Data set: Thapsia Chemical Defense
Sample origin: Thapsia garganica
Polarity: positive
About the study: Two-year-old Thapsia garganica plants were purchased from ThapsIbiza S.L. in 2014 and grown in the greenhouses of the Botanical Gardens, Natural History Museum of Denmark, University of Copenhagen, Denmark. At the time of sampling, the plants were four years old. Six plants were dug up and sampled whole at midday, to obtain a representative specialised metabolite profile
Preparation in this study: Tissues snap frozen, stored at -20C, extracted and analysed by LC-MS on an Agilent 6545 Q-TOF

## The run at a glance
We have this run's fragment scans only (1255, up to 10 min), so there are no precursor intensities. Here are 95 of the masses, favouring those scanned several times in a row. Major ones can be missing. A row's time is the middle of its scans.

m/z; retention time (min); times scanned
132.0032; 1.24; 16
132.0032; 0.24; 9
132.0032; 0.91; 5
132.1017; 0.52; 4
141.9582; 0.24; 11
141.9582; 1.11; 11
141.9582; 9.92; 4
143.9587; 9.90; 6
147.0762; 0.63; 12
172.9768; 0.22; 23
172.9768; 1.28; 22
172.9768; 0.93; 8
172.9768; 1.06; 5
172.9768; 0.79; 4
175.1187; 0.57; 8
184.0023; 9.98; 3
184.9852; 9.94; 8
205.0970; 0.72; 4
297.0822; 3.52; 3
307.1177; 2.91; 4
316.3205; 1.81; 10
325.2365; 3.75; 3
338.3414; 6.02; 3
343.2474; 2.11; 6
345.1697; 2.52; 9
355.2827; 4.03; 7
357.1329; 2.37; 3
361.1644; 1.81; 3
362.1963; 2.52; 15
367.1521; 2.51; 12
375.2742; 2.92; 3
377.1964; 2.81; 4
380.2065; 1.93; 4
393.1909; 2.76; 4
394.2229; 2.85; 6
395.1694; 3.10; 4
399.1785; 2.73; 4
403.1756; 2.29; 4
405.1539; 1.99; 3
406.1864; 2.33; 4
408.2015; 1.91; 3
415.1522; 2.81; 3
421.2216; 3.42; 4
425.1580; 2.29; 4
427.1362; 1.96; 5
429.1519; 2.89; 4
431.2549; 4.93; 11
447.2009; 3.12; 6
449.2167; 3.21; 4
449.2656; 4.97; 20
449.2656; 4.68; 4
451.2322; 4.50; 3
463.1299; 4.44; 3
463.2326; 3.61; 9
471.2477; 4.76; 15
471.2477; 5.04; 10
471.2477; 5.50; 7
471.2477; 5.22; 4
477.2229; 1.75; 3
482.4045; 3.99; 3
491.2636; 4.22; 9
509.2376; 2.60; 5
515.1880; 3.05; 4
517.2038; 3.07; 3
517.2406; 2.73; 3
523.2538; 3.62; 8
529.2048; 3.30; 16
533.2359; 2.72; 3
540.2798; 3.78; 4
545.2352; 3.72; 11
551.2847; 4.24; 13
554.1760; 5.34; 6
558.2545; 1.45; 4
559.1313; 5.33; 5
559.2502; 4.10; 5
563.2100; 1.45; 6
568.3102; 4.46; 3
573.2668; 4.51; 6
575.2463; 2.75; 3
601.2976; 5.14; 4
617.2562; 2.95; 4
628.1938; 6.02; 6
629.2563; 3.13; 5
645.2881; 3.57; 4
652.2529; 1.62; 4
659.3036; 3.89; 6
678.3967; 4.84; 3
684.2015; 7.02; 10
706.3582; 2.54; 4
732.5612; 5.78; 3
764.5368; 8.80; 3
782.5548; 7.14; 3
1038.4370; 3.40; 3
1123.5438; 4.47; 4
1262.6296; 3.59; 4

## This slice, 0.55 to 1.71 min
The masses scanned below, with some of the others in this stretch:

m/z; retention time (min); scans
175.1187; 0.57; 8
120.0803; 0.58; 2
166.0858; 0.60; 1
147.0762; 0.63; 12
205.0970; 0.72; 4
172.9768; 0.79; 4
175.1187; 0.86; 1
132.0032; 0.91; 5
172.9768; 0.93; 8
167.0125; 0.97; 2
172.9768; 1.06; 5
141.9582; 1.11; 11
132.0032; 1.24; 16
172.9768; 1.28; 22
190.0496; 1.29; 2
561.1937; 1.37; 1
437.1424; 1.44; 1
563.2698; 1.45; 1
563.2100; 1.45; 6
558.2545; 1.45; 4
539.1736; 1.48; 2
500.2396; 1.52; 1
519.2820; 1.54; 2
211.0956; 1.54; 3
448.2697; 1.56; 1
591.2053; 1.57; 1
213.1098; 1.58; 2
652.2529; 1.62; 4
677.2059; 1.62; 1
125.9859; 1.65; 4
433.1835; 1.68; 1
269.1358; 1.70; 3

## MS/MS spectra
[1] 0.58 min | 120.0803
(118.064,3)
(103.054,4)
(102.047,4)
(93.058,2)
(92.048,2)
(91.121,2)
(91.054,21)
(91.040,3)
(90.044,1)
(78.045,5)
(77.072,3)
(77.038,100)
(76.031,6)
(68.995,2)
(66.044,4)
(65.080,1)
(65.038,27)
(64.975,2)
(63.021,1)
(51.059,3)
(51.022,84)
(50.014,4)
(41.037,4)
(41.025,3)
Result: Ion formula C8H10N+; adduct and structure open. Likely class: Benzene and substituted derivatives.
Peak assignments: 91.054 C7H7+ (CH3N lost); 77.038 C6H5+ (C2H5N lost); 65.038 C5H5+ (C3H5N lost); 51.022 C4H3+ (C4H7N lost)

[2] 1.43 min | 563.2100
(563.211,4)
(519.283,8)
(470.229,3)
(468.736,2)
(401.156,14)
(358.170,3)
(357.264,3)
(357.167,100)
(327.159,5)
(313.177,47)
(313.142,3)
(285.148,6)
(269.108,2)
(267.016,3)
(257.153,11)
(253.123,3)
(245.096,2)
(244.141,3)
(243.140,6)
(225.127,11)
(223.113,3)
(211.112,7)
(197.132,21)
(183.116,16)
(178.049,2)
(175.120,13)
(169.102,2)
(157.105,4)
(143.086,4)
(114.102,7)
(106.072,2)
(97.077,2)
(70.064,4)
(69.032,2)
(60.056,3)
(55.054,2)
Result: Tentative composition C26H36NaO12+. A better scan would help confirm this.
Peak assignments: 563.211 C26H36NaO12+ (precursor); 401.156 C20H26NaO7+; 327.159 C20H23O4+; 285.148 C18H21O3+; 257.153 C17H21O2+; 225.127 C16H17O+; 211.112 C15H15O+; 197.132 C15H17+; 183.116 C14H15+

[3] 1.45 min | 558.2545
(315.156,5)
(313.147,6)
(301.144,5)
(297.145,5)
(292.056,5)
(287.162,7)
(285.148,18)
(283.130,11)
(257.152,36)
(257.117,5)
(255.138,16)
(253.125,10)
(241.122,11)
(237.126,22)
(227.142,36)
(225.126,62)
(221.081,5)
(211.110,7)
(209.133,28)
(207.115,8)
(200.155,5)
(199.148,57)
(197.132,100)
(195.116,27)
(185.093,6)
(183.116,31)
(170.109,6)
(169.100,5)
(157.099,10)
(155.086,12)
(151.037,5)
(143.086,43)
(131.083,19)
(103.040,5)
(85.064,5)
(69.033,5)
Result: C26H40NO12+; most likely C26H36O12 as [M+NH4]+. No structure assigned.
Peak assignments: 315.156 C19H23O4+; 313.147 C12H25O9+; 301.144 C18H21O4+; 287.162 C18H23O3+; 285.148 C18H21O3+; 283.130 C18H19O3+; 257.152 C17H21O2+; 257.117 C16H17O3+; 255.138 C17H19O2+; 241.122 C16H17O2+; 237.126 C17H17O+; 227.142 C16H19O+; 225.126 C16H17O+; 221.081 C12H13O4+; 211.110 C15H15O+; 209.133 C16H17+; 207.115 C16H15+; 199.148 C15H19+; 197.132 C15H17+; 195.116 C15H15+; 183.116 C14H15+; 169.100 C13H13+; 155.086 C12H11+; 143.086 C11H11+; 103.040 C4H7O3+; 85.064 C5H9O+; 69.033 C4H5O+

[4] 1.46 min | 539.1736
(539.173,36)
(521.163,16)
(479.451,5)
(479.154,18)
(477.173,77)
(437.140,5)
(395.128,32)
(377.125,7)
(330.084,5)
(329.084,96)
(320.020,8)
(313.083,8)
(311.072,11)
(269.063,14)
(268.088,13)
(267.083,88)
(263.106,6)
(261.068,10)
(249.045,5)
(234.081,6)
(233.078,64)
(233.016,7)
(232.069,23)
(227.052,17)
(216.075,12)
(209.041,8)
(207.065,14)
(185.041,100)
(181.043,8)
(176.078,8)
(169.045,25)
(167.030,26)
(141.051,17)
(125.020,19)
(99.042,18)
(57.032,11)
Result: C23H32NaO13+; most likely C23H32O13 as [M+Na]+. No structure assigned. Likely class: Saccharolipids.
Chance of each structure for C23H32O13 [M+Na]+: COc1cc(C=CCO)cc(OC)c1OC1OC(COC(=O)CC(C)(O)CC(=O)O)C(O)C(O)C1O 0.44; COC(=O)CCc1ccc(OC)cc1OC1OC(COC(=O)CC(C)(O)CC(=O)O)C(O)C(O)C1O 0.05; other 0.51
Peak assignments: 539.173 C23H32NaO13+ (precursor); 521.163 C23H30NaO12+ (H2O lost); 477.173 C22H30NaO10+ (CH2O3 lost); 395.128 C17H24NaO9+; 377.125 C12H25O13+; 311.072 C12H16NaO8+; 267.083 C11H16NaO6+; 263.106 C18H15O2+; 233.078 C11H14NaO4+; 232.069 C11H13NaO4+•; 227.052 C8H12NaO6+; 216.075 C11H13NaO3+•; 209.041 C8H10NaO5+; 207.065 C11H11O4+; 185.041 C6H10NaO5+; 169.045 C6H10NaO4+; 167.030 C6H8NaO4+; 141.051 C5H10NaO3+; 125.020 C4H6NaO3+; 99.042 C3H8NaO2+; 57.032 C3H5O+

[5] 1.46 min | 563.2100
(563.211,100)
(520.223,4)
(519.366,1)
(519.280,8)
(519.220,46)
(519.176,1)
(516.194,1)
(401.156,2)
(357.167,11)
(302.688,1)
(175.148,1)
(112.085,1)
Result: Elutes with scan 3, and the two masses fit one molecule, C26H36O12, as [M+NH4]+ there and [M+Na]+ here. That would make the ion C26H36NaO12+.
Peak assignments: 563.211 C26H36NaO12+ (precursor); 519.220 C25H36NaO10+ (CO2 lost); 401.156 C20H26NaO7+

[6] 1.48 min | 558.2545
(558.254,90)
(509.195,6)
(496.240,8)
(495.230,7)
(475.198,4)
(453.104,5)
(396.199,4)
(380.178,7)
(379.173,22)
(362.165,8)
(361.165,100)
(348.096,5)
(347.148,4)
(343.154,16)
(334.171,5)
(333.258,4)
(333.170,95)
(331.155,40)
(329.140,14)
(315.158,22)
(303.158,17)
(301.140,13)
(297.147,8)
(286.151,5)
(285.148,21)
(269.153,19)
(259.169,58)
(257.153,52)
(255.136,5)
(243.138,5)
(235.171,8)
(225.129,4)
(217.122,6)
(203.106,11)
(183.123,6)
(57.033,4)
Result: Ion formula C26H40NO12+; adduct and structure open.
Peak assignments: 558.254 C26H40NO12+ (precursor); 475.198 C25H31O9+; 379.173 C20H27O7+; 362.165 C12H28NO11+; 333.170 C19H25O5+; 331.155 C19H23O5+; 315.158 C19H23O4+; 303.158 C18H23O4+; 297.147 C19H21O3+; 285.148 C18H21O3+; 269.153 C18H21O2+; 259.169 C17H23O2+; 257.153 C17H21O2+; 255.136 C17H19O2+; 243.138 C16H19O2+; 217.122 C14H17O2+; 203.106 C13H15O2+

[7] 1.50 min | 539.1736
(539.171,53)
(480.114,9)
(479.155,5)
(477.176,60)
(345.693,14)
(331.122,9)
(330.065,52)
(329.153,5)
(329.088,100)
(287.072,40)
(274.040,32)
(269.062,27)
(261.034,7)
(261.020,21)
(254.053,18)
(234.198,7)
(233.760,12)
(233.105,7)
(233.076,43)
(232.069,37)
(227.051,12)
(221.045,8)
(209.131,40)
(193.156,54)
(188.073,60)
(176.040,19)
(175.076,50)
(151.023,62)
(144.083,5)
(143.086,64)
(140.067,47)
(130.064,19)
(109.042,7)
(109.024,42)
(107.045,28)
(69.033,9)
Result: Tentative composition C23H32NaO13+. A better scan would help confirm this.
Peak assignments: 539.171 C23H32NaO13+ (precursor); 479.155 C23H27O11+; 331.122 C11H23O11+; 329.088 C14H17O9+; 287.072 C10H16NaO8+; 269.062 C10H14NaO7+; 261.020 C7H10NaO9+; 254.053 C13H11NaO4+•; 232.069 C11H13NaO4+•; 227.051 C8H12NaO6+; 221.045 C11H9O5+; 209.131 C16H17+; 193.156 C11H22NaO+; 175.076 C11H11O2+; 151.023 C4H7O6+; 143.086 C11H11+; 107.045 C5H8NaO+; 69.033 C4H5O+

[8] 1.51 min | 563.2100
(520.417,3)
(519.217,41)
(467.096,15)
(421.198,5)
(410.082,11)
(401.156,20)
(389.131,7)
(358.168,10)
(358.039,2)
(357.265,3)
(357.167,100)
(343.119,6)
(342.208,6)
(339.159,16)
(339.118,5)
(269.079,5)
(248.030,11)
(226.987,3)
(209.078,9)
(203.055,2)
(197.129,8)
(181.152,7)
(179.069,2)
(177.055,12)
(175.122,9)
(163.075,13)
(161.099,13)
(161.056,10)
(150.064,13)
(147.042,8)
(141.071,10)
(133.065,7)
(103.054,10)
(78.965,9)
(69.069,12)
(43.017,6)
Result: Elutes with scan 3, and together they fit one molecule, C26H36O12, as [M+NH4]+ there and [M+Na]+ here. So this ion is probably C26H36NaO12+.
Peak assignments: 519.217 C25H36NaO10+ (CO2 lost); 421.198 C24H30NaO5+; 401.156 C20H26NaO7+; 339.159 C21H23O4+; 339.118 C18H20NaO5+; 209.078 C9H14NaO4+; 177.055 C10H9O3+; 163.075 C10H11O2+; 161.056 C8H10NaO2+; 147.042 C7H8NaO2+; 133.065 C9H9O+; 103.054 C8H7+; 69.069 C5H9+; 43.017 C2H3O+

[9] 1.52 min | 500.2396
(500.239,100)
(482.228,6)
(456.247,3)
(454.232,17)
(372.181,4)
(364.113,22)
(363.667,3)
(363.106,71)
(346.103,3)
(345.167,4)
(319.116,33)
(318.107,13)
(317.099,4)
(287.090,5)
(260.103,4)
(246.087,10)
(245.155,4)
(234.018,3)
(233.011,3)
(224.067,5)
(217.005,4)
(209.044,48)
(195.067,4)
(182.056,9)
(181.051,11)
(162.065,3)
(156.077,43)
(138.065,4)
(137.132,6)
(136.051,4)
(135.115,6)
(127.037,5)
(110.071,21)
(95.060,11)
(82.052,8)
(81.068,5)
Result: C26H34N3O7+; most likely C26H33N3O7 as [M+H]+. No structure assigned.
Peak assignments: 500.239 C26H34N3O7+ (precursor); 482.228 C26H32N3O6+ (H2O lost); 456.247 C25H34N3O5+ (CO2 lost); 454.232 C25H32N3O5+ (CH2O2 lost); 372.181 C21H26NO5+; 363.106 C16H17N3O7+•; 346.103 C16H16N3O6+; 345.167 C20H25O5+; 319.116 C17H19O6+; 318.107 C15H16N3O5+; 287.090 C16H15O5+; 246.087 C12H12N3O3+; 209.044 C10H9O5+; 182.056 C7H8N3O3+; 181.051 C12H7NO+•; 156.077 C6H10N3O2+; 138.065 C6H8N3O+; 137.132 C10H17+; 136.051 C6H6N3O+; 110.071 C5H8N3+; 95.060 C5H7N2+

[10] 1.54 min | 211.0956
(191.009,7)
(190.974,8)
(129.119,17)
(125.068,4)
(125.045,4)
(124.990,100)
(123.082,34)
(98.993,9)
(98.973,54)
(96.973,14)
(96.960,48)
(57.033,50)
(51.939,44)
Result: Tentative composition C11H15O4+. A better scan would help confirm this. Some main peaks are unassigned, so the spectrum may be mixed.

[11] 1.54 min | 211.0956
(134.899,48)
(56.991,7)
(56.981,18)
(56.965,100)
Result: Tentative composition C11H15O4+. A better scan would help confirm this. Some main peaks are unassigned, so the spectrum may be mixed.

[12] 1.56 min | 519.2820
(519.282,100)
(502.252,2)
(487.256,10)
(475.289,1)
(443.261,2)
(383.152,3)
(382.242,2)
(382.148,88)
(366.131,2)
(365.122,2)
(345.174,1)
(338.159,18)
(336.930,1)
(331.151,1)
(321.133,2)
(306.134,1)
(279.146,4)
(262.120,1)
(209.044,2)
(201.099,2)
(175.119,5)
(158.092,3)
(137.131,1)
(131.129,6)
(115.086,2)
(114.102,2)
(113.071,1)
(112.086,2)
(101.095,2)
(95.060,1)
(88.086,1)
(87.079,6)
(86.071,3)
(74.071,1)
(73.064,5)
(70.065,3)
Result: Mass differences fit CH4O to 487.256. By mass alone: 131.129 C5H15N4+. Candidate ion formulas, none certain: C26H39N4O7+ 0.25. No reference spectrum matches.

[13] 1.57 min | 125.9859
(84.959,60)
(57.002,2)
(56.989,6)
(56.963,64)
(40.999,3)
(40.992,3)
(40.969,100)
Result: Reads as inorganic or metal-containing ion.

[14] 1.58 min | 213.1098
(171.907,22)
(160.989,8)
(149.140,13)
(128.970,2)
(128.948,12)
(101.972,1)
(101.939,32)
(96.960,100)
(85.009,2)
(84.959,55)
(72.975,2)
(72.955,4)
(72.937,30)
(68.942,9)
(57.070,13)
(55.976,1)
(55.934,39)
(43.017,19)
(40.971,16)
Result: By mass alone: 149.140 C5H17N4O+, 57.070 C4H9+, 43.017 C2H3O+. No confident formula. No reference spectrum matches.

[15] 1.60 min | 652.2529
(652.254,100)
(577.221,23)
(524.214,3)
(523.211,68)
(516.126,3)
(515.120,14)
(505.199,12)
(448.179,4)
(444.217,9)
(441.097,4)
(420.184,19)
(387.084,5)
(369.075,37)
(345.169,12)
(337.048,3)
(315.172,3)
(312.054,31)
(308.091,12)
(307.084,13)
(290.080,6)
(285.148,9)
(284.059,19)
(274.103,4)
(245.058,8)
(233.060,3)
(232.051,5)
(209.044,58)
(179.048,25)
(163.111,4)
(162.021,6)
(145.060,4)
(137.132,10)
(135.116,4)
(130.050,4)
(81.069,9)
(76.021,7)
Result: Tentative composition C30H42N3O11S+. A better scan would help confirm this.
Peak assignments: 652.254 C30H42N3O11S+ (precursor); 577.221 C28H37N2O9S+ (C2H5NO2 lost); 523.211 C25H35N2O8S+; 515.120 C20H25N3O11S+•; 505.199 C25H33N2O7S+; 441.097 C18H21N2O9S+; 387.084 C15H19N2O8S+; 274.103 C10H16N3O6+; 209.044 C10H9O5+; 163.111 C11H15O+; 162.021 C5H8NO3S+; 145.060 C5H9N2O3+; 137.132 C10H17+; 135.116 C10H15+; 130.050 C5H8NO3+; 81.069 C6H9+; 76.021 C2H6NS+

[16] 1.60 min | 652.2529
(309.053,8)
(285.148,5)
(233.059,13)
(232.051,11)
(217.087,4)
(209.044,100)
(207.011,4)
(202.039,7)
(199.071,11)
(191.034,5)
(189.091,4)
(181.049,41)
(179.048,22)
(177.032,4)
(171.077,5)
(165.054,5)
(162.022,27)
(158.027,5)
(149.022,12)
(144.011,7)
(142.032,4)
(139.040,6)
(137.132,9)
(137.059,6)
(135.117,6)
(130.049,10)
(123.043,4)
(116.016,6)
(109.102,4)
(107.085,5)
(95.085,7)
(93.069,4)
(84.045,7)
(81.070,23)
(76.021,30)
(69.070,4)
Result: Tentative composition C30H42N3O11S+. Likely class: Carboxylic acids and derivatives.
Peak assignments: 209.044 C10H9O5+; 199.071 C8H11N2O4+; 191.034 C10H7O4+; 189.091 C12H13O2+; 181.049 C9H9O4+; 171.077 C7H11N2O3+; 165.054 C9H9O3+; 162.022 C5H8NO3S+; 158.027 C6H8NO2S+; 149.022 C8H5O3+; 144.011 C5H6NO2S+; 142.032 C6H8NOS+; 139.040 C7H7O3+; 137.132 C10H17+; 137.059 C8H9O2+; 135.117 C10H15+; 130.049 C5H8NO3+; 123.043 C7H7O2+; 116.016 C4H6NOS+; 109.102 C8H13+; 107.085 C8H11+; 95.085 C7H11+; 84.045 C4H6NO+; 81.070 C6H9+; 76.021 C2H6NS+; 69.070 C5H9+

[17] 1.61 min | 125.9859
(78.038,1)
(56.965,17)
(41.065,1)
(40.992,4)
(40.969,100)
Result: Reads as inorganic or metal-containing ion. A better scan would help confirm this.

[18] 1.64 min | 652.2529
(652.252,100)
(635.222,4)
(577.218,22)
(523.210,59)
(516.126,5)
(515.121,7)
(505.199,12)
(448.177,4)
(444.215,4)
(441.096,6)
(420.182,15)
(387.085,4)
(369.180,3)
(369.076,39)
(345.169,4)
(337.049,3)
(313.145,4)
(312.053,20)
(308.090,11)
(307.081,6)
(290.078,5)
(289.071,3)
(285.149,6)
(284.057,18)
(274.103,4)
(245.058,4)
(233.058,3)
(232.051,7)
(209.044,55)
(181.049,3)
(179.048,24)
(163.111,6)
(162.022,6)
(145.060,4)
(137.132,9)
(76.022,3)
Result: Tentative composition C30H42N3O11S+. A better scan would help confirm this.
Peak assignments: 652.252 C30H42N3O11S+ (precursor); 635.222 C30H39N2O11S+ (NH3 lost); 577.218 C28H37N2O9S+ (C2H5NO2 lost); 523.210 C25H35N2O8S+; 516.126 C20H26N3O11S+; 515.121 C20H25N3O11S+•; 505.199 C25H33N2O7S+; 441.096 C18H21N2O9S+; 387.085 C15H19N2O8S+; 284.057 C12H14NO5S+; 274.103 C10H16N3O6+; 209.044 C10H9O5+; 181.049 C9H9O4+; 163.111 C11H15O+; 162.022 C5H8NO3S+; 145.060 C5H9N2O3+; 137.132 C10H17+; 76.022 C2H6NS+

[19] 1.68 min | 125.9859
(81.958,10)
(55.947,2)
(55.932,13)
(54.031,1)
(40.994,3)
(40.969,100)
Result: Reads as inorganic or metal-containing ion. A better scan would help confirm this.

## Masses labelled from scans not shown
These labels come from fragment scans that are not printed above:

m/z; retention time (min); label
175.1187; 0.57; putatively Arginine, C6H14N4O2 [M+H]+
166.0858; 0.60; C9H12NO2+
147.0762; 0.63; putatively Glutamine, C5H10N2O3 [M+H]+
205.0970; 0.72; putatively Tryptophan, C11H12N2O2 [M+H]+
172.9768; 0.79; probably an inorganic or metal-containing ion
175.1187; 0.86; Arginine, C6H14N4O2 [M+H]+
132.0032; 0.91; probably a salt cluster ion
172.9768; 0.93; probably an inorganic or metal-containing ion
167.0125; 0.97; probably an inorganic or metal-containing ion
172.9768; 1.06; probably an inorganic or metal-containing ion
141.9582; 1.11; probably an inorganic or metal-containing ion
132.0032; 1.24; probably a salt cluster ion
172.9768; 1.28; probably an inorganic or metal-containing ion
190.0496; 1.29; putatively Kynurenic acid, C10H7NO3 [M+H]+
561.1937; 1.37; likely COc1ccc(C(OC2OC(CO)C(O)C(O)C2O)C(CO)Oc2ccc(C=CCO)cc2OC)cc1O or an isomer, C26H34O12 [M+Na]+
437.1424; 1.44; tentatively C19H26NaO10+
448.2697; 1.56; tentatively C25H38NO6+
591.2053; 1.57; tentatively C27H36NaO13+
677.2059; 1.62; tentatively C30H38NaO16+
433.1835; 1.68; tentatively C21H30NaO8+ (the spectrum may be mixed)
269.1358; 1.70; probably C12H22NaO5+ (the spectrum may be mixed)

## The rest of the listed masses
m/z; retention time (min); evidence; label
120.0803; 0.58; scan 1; C8H10N+
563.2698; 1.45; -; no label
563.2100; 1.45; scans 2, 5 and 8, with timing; probably [M+Na]+ of the molecule that gives 558.2545 (C26H36O12)
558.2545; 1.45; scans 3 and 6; probably C26H36O12 [M+NH4]+
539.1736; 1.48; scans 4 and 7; probably C23H32O13 [M+Na]+
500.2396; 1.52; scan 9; probably C26H33N3O7 [M+H]+
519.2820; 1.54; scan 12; no label
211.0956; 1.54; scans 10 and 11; tentatively C11H15O4+ (the spectrum may be mixed)
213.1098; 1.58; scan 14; no label
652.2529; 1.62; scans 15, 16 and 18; tentatively C30H42N3O11S+
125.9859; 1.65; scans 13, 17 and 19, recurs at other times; probably an inorganic or metal-containing ion (perhaps background, or a peak's tail)

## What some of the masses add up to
- At 1.45 min, 2 masses probably come from one molecule, C26H36O12: 558.2545 [M+NH4]+ and 563.2100 [M+Na]+.